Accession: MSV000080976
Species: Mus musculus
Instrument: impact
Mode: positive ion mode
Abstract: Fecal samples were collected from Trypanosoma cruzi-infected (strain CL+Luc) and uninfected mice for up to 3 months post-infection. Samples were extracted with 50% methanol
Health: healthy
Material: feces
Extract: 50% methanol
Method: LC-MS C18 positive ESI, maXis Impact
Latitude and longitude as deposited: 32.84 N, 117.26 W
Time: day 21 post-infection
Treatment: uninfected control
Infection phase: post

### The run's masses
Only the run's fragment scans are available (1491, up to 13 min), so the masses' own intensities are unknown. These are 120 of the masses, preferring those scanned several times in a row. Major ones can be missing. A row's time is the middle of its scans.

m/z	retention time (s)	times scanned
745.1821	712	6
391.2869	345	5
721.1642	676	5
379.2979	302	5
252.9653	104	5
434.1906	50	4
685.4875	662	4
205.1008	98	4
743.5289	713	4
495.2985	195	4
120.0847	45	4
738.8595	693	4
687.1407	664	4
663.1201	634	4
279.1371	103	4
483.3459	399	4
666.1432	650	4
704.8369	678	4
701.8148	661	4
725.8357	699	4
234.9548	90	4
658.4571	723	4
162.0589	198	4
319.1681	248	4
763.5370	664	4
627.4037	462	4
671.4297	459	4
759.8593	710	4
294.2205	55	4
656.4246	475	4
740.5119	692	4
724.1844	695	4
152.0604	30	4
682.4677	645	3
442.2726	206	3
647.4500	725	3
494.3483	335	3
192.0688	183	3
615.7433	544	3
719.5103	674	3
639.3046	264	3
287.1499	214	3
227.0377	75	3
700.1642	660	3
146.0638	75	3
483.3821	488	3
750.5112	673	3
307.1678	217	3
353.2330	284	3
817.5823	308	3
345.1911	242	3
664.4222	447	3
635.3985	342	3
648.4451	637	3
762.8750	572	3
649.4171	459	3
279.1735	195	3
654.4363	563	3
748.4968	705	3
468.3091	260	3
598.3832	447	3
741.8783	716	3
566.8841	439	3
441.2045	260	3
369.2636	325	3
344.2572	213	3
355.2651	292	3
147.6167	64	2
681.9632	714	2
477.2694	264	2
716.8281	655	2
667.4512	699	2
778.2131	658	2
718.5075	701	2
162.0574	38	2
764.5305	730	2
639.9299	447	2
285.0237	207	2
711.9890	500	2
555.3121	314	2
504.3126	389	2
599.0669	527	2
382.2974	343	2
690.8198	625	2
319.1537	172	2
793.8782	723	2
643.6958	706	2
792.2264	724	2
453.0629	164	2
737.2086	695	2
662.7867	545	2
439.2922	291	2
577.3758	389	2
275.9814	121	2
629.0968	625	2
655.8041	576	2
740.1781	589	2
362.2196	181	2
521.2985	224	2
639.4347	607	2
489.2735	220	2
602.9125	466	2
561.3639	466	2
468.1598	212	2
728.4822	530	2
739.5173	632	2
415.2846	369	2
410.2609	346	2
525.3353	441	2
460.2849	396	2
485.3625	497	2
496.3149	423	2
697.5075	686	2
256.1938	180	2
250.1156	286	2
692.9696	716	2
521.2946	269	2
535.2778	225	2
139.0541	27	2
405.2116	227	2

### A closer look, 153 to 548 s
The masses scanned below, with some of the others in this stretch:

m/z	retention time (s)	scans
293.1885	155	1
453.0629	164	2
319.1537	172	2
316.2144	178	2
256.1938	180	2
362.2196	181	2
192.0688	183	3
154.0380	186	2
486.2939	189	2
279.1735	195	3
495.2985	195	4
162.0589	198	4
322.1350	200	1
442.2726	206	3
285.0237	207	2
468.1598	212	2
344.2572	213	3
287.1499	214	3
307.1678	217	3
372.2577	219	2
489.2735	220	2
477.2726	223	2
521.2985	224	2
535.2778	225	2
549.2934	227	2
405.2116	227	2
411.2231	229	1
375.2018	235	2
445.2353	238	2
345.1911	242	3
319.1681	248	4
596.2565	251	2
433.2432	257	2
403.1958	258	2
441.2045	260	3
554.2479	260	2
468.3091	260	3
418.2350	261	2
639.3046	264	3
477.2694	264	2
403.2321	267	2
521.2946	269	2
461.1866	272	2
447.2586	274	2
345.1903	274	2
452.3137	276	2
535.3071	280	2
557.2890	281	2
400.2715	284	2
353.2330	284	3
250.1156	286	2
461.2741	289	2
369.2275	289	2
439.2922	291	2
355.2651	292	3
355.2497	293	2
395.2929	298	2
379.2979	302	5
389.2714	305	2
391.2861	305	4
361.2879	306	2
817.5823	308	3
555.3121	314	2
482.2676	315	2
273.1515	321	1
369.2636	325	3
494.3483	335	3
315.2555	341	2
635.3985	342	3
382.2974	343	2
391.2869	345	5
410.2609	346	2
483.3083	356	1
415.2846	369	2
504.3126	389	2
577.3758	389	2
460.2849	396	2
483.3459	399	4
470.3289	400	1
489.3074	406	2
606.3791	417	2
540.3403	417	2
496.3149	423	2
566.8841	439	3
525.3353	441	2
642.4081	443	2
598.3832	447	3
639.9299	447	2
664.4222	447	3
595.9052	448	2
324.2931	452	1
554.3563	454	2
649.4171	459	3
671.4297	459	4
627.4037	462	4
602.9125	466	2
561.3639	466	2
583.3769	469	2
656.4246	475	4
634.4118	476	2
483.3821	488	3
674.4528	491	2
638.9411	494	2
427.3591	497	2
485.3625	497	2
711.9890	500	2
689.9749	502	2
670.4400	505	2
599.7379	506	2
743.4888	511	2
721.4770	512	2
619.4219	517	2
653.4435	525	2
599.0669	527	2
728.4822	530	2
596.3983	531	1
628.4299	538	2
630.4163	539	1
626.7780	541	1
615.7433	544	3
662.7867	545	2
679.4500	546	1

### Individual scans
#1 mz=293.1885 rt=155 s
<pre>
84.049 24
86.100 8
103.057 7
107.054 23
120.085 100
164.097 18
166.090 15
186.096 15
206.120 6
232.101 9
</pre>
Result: Ion C16H25N2O3+, likely [M+H]+ of C16H24N2O3; structure open. Some main peaks are unassigned, so the spectrum may be mixed.

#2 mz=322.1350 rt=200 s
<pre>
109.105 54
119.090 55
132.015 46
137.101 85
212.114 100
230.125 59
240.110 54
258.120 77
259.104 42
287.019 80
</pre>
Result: Losses from the precursor: CH2O2 + H2O to 258.120.

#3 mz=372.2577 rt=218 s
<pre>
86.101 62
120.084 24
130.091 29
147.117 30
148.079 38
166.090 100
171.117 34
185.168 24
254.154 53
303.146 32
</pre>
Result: Unassigned.

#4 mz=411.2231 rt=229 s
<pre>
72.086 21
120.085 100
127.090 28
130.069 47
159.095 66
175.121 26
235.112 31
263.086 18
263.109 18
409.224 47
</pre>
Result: Best ion formula, uncertain: C23H31N4OS+. Estimated probability 0.57.
Fragment ions: 120.085: C5H14NS+; 130.069: C6H12NS+; 159.095: C7H15N2S+
Structure candidates for C23H30N4OS [M+H]+, most likely first: CCC(C)Cc1c(C)sc2nc(CN3CCN(c4ccccc4)CC3)[nH]c(=O)c12 (0.23); other (0.77)

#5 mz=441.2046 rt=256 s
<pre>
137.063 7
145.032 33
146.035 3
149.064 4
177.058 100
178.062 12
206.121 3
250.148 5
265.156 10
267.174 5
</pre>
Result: [M+H]+ of C24H28N2O6, probably Diferuloyl putrescine, COc1cc(C=CC(=O)NCCCCNC(=O)C=Cc2ccc(O)c(OC)c2)ccc1O. Estimated probability 0.78. Likely class: Cinnamic acids and derivatives. A better scan would help confirm this.
Fragment ions: 265.156: C14H21N2O3+ (piece *NCCCCNC(=O)C=Cc1ccc(O)c(OC)c1); 267.174: C14H23N2O3+
Structure candidates for C24H28N2O6 [M+H]+, most likely first: Diferuloyl putrescine, COc1cc(C=CC(=O)NCCCCNC(=O)C=Cc2ccc(O)c(OC)c2)ccc1O (0.78); other (0.22)

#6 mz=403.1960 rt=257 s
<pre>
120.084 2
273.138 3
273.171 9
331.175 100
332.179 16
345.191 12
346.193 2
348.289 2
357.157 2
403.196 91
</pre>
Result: Ion C17H32NaO9+, likely [M+Na]+ of C17H32O9; structure open. Estimated probability 0.83. Likely class: Carboxylic acids and derivatives.
Fragment ions: 273.171: C14H25O5+; 403.196: precursor
Structure candidates for C17H32O9 [M+Na]+, most likely first: C=CCOCCOCCOCCOCCOCCOCCOCC(=O)O (0.21); C=COCCOCCOCCOCCOCCOCCOCCC(=O)O (0.13); C=CC(=O)OCCOCCOCCOCCOCCOCCOCCO (0.04); other (0.62)

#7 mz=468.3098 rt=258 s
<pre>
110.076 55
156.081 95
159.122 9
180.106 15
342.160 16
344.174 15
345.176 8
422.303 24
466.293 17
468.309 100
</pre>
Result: Best ion formula, uncertain: C24H42N3O6+. Estimated probability 0.63. Likely class: Carboxylic acids and derivatives.
Fragment ions: 156.081: C11H10N+; 422.303: C23H40N3O4+ (loss of CH2O2); 468.309: precursor

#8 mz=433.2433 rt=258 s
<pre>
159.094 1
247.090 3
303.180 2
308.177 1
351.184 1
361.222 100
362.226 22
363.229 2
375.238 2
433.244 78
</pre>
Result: Ion C19H38NaO9+, likely [M+Na]+ of C19H38O9; structure open. Estimated probability 0.72. Likely class: Carboxylic acids and derivatives.
Structure candidates for C19H38O9 [M+Na]+, most likely first: CCCCOCCOCCOCCOCCOCCOCCOCCC(=O)O (0.23); other (0.77)

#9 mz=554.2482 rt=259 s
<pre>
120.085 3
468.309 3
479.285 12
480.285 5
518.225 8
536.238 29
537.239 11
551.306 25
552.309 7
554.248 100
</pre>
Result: Losses from the precursor: H2O to 536.238, 2 H2O to 518.225.

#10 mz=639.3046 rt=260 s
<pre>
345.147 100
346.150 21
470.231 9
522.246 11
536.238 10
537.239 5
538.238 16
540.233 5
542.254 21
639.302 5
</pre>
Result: Ion C33H43N4O9+, likely [M+H]+ of C33H42N4O9; structure open. Estimated probability 0.71. Likely class: Tetrapyrroles and derivatives. A better scan would help confirm this.
Fragment ions: 345.147: C18H21N2O5+; 470.231: C25H32N3O6+; 538.238: C32H32N3O5+; 540.233: C28H34N3O8+ (loss of C5H9NO); 542.254: C28H36N3O8+ (loss of C5H7NO); 639.302: precursor

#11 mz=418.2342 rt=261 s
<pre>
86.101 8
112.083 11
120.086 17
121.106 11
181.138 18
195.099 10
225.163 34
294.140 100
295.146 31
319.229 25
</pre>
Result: Unassigned.

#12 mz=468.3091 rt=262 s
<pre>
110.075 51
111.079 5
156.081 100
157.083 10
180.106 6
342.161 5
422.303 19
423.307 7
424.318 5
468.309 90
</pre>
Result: Ion C24H42N3O6+, likely [M+H]+ of C24H41N3O6; structure open. A better scan would help confirm this. Estimated probability 0.74.
Fragment ions: 156.081: C11H10N+; 422.303: C23H40N3O4+ (loss of CH2O2); 424.318: C23H42N3O4+ (loss of CO2); 468.309: precursor

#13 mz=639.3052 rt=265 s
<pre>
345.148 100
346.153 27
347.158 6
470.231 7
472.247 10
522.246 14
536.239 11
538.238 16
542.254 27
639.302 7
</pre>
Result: Best ion formula, uncertain: C33H43N4O9+. A better scan would help confirm this. Estimated probability 0.63.
Fragment ions: 345.148: C18H21N2O5+; 470.231: C25H32N3O6+; 472.247: C25H34N3O6+; 522.246: C25H36N3O9+; 536.239: C29H34N3O7+; 538.238: C32H32N3O5+; 542.254: C28H36N3O8+ (loss of C5H7NO); 639.302: precursor

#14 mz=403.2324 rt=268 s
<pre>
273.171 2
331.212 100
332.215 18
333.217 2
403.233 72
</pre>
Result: Ion C18H36NaO8+, likely [M+Na]+ of C18H36O8; structure open. Estimated probability 0.85.

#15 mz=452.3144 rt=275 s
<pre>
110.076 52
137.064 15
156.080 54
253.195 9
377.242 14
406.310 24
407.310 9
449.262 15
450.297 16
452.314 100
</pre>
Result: Ion C24H42N3O5+, likely [M+H]+ of C24H41N3O5; structure open.

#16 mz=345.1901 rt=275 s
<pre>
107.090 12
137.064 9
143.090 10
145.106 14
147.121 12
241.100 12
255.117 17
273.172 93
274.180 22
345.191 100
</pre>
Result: Ion C15H30NaO7+, likely [M+Na]+ of C15H30O7; structure open. A better scan would help confirm this. Estimated probability 0.87.
Fragment ions: 273.172: C14H25O5+; 345.191: precursor
Structure candidates for C15H30O7 [M+Na]+, most likely first: CC(O)COC(C)COC(C)COC(C)COCCC(=O)O (0.18); CC(O)COC(C)COC(C)COC(C)COC(C)C(=O)O (in silico) (0.10); CCCCOCCOCCOCCOCCOCCC(=O)O (0.06); other (0.66)

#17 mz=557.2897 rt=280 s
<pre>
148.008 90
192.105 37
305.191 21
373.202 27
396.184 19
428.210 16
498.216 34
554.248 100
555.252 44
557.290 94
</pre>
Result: Ion C25H46N2NaO8S+, likely [M+Na]+ of C25H46N2O8S; structure open. Another ion of the same compound would help confirm this. Estimated probability 0.73.
Fragment ions: 148.008: C4H6NO3S+; 192.105: C8H18NO2S+; 396.184: C18H31NNaO5S+; 498.216: C22H37NNaO8S+ (loss of C3H9N); 557.290: precursor

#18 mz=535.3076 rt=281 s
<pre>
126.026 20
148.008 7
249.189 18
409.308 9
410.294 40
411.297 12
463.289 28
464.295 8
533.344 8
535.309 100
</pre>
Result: Elutes with scan 17, and together they fit one molecule, C25H46N2O8S, as [M+Na]+ there and [M+H]+ here. That would make the ion C25H47N2O8S+.
Fragment ions: 148.008: C4H6NO3S+; 249.189: C13H29O2S+; 409.308: C23H41N2O4+; 463.289: C22H43N2O6S+ (loss of C3H4O2); 535.309: precursor
Structure candidates for C25H46N2O8S [M+H]+, most likely first: C[N+](C)(C)CC(CC(=O)[O-])OC(=O)CCCCCCCC=CCCCCCC(=O)NCCS(=O)(=O)O (in silico) (0.22); other (0.78)

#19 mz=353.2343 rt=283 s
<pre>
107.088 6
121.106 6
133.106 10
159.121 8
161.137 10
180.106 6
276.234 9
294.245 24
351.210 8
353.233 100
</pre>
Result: Best ion formula, uncertain: C20H33O5+.

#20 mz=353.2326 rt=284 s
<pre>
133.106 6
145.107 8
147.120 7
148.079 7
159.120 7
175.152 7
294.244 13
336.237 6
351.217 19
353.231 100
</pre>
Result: Best ion formula, uncertain: C20H33O5+. A better scan would help confirm this.

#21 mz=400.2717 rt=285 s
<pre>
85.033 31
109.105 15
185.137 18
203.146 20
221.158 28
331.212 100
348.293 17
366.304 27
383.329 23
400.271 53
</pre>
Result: Best ion formula, uncertain: C21H38NO6+. Some main peaks are unassigned, so the spectrum may be mixed.

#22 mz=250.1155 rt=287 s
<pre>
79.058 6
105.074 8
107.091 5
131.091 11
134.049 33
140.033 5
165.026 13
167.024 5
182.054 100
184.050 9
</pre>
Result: Best ion formula, uncertain: C11H16N5S+. A better scan would help confirm this. Some main peaks are unassigned, so the spectrum may be mixed.

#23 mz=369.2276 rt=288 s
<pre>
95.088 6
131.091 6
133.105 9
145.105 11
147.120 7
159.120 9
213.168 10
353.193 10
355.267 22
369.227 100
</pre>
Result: Ion formula C18H34NaO6+; adduct and structure open. Another ion of the same compound would help confirm this.

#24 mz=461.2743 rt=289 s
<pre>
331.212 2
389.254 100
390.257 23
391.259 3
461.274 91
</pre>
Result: Ion C21H42NaO9+, likely [M+Na]+ of C21H42O9; structure open. Estimated probability 0.78.
Structure candidates for C21H42O9 [M+Na]+, most likely first: CC(O)COC(C)COC(C)COC(C)COC(C)COC(C)COCCC(=O)O (0.24); CC(O)COC(C)COC(C)COC(C)COC(C)COC(C)COC(C)C(=O)O (in silico) (0.11); other (0.65)

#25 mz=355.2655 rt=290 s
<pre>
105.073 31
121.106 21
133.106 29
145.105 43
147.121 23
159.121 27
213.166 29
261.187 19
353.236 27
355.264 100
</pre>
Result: Ion formula C24H35O2+; adduct and structure open. Some main peaks are unassigned, so the spectrum may be mixed.

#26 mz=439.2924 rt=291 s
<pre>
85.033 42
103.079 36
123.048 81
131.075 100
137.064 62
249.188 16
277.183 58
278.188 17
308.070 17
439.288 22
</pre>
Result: Appears at about the same time as scan 24, and together they fit one molecule, C21H42O9, as [M+Na]+ there and [M+H]+ here. The ion is then C21H43O9+.

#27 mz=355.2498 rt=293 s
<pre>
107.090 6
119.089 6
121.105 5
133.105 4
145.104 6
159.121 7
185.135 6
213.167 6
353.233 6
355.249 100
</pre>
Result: Ion formula C20H35O5+; adduct and structure open. A better scan would help confirm this.

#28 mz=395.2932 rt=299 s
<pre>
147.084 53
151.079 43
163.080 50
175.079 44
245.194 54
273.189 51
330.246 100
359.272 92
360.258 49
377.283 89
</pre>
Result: Losses from the precursor: H2O to 377.283, H2O + NH3 to 360.258, 2 H2O to 359.272.

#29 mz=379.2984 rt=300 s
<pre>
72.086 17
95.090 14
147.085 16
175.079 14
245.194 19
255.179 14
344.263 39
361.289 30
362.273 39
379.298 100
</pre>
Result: Ion formula C22H39N2O3+; adduct and structure open. A better scan would help confirm this.

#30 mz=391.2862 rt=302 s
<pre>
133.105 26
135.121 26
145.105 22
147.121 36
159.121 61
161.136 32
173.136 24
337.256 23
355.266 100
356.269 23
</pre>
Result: Ion formula C24H39O4+; adduct and structure open. A better scan would help confirm this. Some main peaks are unassigned, so the spectrum may be mixed.

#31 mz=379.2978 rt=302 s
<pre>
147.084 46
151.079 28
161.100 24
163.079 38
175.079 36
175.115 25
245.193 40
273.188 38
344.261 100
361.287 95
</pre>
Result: Best ion formula, uncertain: C22H39N2O3+. A better scan would help confirm this. Some main peaks are unassigned, so the spectrum may be mixed.

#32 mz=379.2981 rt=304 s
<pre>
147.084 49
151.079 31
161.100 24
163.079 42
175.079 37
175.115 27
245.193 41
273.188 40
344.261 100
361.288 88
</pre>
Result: Best ion formula, uncertain: C22H39N2O3+. Some main peaks are unassigned, so the spectrum may be mixed.

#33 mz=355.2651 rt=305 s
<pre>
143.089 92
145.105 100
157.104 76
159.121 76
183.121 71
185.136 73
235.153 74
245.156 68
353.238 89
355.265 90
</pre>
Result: Ion formula C24H35O2+; adduct and structure open. Some main peaks are unassigned, so the spectrum may be mixed.

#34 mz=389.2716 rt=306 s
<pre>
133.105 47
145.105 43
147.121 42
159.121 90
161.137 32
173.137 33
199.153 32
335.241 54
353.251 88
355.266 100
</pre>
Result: Ion formula C24H37O4+; adduct and structure open. Some main peaks are unassigned, so the spectrum may be mixed.

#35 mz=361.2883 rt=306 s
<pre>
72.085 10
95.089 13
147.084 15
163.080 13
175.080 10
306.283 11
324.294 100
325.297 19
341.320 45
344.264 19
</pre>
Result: Best ion formula, uncertain: C22H37N2O2+. A better scan would help confirm this. Some main peaks are unassigned, so the spectrum may be mixed.

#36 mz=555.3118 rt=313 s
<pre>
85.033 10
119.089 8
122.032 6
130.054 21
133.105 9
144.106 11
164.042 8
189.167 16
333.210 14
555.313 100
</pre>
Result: Unassigned.

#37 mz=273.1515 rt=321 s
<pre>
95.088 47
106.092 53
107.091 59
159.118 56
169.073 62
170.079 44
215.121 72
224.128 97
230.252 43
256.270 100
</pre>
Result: Unknown.

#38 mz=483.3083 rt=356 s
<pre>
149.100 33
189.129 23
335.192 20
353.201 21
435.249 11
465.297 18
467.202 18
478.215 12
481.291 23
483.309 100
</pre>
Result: Losses from the precursor: H2O to 465.297.

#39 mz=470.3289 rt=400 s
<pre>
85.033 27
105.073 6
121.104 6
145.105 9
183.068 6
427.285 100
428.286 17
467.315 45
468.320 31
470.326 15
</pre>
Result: Best ion formula, uncertain: C27H45NNaO4+. Another ion of the same compound would help confirm this.

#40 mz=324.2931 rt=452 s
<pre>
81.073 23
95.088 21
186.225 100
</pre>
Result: Best ion formula, uncertain: C20H38NO2+. A better scan would help confirm this. Some main peaks are unassigned, so the spectrum may be mixed.

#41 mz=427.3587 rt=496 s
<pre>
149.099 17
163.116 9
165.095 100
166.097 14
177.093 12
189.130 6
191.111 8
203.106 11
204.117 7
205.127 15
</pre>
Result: Best ion formula, uncertain: C29H47O2+. A better scan would help confirm this. Some main peaks are unassigned, so the spectrum may be mixed.

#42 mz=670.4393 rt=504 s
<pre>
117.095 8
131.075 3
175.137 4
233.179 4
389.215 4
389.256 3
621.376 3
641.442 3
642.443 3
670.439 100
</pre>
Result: Losses from the precursor: CO to 642.443.

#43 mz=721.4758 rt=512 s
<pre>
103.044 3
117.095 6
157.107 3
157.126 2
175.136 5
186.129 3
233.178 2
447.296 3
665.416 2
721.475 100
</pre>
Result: Losses from the precursor: C4H8 to 665.416.

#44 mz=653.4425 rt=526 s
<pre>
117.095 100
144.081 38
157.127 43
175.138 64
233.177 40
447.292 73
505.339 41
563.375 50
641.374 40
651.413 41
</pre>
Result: No annotation.

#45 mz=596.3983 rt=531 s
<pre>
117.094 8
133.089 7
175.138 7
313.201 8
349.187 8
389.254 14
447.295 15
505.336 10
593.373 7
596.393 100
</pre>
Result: Losses from the precursor: C3H9NO2 to 505.336.

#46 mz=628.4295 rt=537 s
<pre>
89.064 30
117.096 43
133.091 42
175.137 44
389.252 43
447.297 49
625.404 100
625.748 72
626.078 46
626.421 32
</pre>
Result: Reads as siloxane background ion. A better scan would help confirm this. Estimated probability 0.93.

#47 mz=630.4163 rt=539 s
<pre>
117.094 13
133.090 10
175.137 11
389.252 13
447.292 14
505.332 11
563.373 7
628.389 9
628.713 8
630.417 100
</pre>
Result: Reads as siloxane background ion. A better scan would help confirm this. Estimated probability 0.93.

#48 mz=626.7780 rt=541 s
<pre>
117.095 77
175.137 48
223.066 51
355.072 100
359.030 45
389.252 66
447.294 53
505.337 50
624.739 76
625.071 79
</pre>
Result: Reads as siloxane background ion. Estimated probability 0.95.

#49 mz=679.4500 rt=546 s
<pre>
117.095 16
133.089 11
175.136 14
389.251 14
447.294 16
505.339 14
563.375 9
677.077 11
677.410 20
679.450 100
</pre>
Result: No annotation.

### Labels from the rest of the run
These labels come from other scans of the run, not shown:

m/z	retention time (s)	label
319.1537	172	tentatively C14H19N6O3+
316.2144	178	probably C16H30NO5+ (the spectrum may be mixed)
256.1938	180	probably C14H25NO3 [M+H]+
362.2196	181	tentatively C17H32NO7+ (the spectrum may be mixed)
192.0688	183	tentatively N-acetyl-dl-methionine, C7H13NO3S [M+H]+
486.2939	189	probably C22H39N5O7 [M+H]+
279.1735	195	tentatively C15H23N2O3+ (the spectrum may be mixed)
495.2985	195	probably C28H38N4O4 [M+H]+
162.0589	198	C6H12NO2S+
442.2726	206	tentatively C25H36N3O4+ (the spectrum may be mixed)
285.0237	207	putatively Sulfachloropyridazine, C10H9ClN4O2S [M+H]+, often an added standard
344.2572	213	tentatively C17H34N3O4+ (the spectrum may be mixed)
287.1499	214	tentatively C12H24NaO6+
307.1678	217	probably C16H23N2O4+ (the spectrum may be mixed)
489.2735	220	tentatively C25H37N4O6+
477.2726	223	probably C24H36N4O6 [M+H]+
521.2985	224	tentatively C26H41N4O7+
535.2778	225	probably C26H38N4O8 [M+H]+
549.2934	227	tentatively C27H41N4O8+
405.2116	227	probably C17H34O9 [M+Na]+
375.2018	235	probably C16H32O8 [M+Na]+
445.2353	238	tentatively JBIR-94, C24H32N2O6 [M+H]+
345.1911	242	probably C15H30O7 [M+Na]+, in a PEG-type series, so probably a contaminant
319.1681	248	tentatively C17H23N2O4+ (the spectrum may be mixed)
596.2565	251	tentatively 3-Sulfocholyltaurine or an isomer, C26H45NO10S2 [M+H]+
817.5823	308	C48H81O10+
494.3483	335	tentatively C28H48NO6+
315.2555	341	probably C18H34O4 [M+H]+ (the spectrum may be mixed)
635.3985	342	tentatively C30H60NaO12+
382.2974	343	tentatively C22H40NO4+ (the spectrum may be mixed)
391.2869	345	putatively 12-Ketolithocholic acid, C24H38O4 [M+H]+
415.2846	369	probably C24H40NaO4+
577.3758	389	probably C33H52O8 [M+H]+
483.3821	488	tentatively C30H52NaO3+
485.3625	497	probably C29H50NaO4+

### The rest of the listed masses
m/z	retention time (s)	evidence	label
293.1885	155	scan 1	probably C16H24N2O3 [M+H]+ (the spectrum may be mixed)
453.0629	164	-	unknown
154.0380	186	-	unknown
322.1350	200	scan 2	unknown
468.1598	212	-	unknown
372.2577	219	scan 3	unknown
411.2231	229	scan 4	tentatively C23H31N4OS+
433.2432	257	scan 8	probably C19H38O9 [M+Na]+, in a PEG-type series, so probably a contaminant
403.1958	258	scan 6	probably C17H32O9 [M+Na]+
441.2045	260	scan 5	likely Diferuloyl putrescine, C24H28N2O6 [M+H]+
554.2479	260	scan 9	unknown
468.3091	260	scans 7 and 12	probably C24H41N3O6 [M+H]+
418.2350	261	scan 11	unknown
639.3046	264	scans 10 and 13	probably C33H42N4O9 [M+H]+
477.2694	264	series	probably a PEG-type polymer or detergent, one of a series 44.026 Da apart in neutral mass
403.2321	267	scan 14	probably C18H36O8 [M+Na]+
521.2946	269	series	probably a PEG-type polymer or detergent, one of a series 44.026 Da apart in neutral mass
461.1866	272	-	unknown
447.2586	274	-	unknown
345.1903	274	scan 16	probably C15H30O7 [M+Na]+, in a PEG-type series, so probably a contaminant
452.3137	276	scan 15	probably C24H41N3O5 [M+H]+
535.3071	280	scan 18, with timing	probably [M+H]+ of the molecule that gives 557.2890 (C25H46N2O8S)
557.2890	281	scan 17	probably C25H46N2O8S [M+Na]+
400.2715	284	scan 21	tentatively C21H38NO6+ (the spectrum may be mixed)
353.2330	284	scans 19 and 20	tentatively C20H33O5+
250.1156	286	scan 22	tentatively C11H16N5S+ (the spectrum may be mixed)
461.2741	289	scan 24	probably C21H42O9 [M+Na]+
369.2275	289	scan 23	probably C18H34NaO6+
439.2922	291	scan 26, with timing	probably [M+H]+ of the molecule that gives 461.2741 (C21H42O9)
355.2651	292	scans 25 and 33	probably C24H35O2+ (the spectrum may be mixed)
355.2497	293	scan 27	probably C20H35O5+
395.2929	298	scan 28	unknown
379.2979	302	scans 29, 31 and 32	probably C22H39N2O3+
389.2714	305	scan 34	probably C24H37O4+ (the spectrum may be mixed)
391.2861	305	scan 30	probably C24H39O4+ (the spectrum may be mixed)
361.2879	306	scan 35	tentatively C22H37N2O2+ (the spectrum may be mixed)
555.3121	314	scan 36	unknown
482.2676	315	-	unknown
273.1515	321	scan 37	unknown
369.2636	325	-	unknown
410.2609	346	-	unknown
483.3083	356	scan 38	unknown
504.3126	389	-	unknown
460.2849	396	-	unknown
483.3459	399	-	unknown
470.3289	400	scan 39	tentatively C27H45NNaO4+
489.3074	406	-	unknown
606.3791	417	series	probably a PEG-type polymer or detergent, one of a series 44.026 Da apart in neutral mass
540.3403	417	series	probably a PEG-type polymer or detergent, one of a series 44.026 Da apart in neutral mass
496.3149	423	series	probably a PEG-type polymer or detergent, one of a series 44.026 Da apart in neutral mass
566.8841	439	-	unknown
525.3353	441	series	probably a PEG-type polymer or detergent, one of a series 44.026 Da apart in neutral mass
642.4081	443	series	probably a PEG-type polymer or detergent, one of a series 44.026 Da apart in neutral mass
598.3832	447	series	probably a PEG-type polymer or detergent, one of a series 44.026 Da apart in neutral mass
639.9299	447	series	probably a PEG-type polymer or detergent, one of a series 44.026 Da apart in neutral mass
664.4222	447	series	probably a PEG-type polymer or detergent, one of a series 44.026 Da apart in neutral mass
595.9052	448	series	probably a PEG-type polymer or detergent, one of a series 44.026 Da apart in neutral mass
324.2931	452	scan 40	tentatively C20H38NO2+ (the spectrum may be mixed)
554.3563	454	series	probably a PEG-type polymer or detergent, one of a series 44.026 Da apart in neutral mass
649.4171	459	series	probably a PEG-type polymer or detergent, one of a series 44.026 Da apart in neutral mass
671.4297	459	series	probably a PEG-type polymer or detergent, one of a series 44.026 Da apart in neutral mass
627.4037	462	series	probably a PEG-type polymer or detergent, one of a series 44.026 Da apart in neutral mass
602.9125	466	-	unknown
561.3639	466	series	probably a PEG-type polymer or detergent, one of a series 44.026 Da apart in neutral mass
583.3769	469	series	probably a PEG-type polymer or detergent, one of a series 44.026 Da apart in neutral mass
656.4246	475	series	probably a PEG-type polymer or detergent, one of a series 44.026 Da apart in neutral mass
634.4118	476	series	probably a PEG-type polymer or detergent, one of a series 44.026 Da apart in neutral mass
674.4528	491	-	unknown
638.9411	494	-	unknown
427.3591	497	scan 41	tentatively C29H47O2+ (the spectrum may be mixed)
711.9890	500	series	probably a PEG-type polymer or detergent, one of a series 44.026 Da apart in neutral mass
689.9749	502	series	probably a PEG-type polymer or detergent, one of a series 44.026 Da apart in neutral mass
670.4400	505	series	probably a PEG-type polymer or detergent, one of a series 44.026 Da apart in neutral mass
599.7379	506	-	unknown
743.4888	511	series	probably a PEG-type polymer or detergent, one of a series 44.026 Da apart in neutral mass
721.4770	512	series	probably a PEG-type polymer or detergent, one of a series 44.026 Da apart in neutral mass
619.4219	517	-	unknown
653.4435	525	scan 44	unknown
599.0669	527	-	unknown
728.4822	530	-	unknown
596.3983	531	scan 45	unknown
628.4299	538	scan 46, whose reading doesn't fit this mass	unknown
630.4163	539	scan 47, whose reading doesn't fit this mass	unknown
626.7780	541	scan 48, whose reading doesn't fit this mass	unknown
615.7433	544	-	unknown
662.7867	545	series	probably a PEG-type polymer or detergent, one of a series 44.026 Da apart in neutral mass
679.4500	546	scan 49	unknown

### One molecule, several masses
- At 281 s, 2 masses probably come from one molecule, C25H46N2O8S: 557.2890 [M+Na]+ and 535.3071 [M+H]+.
- At 289 s, 2 masses probably come from one molecule, C21H42O9: 461.2741 [M+Na]+ and 439.2922 [M+H]+.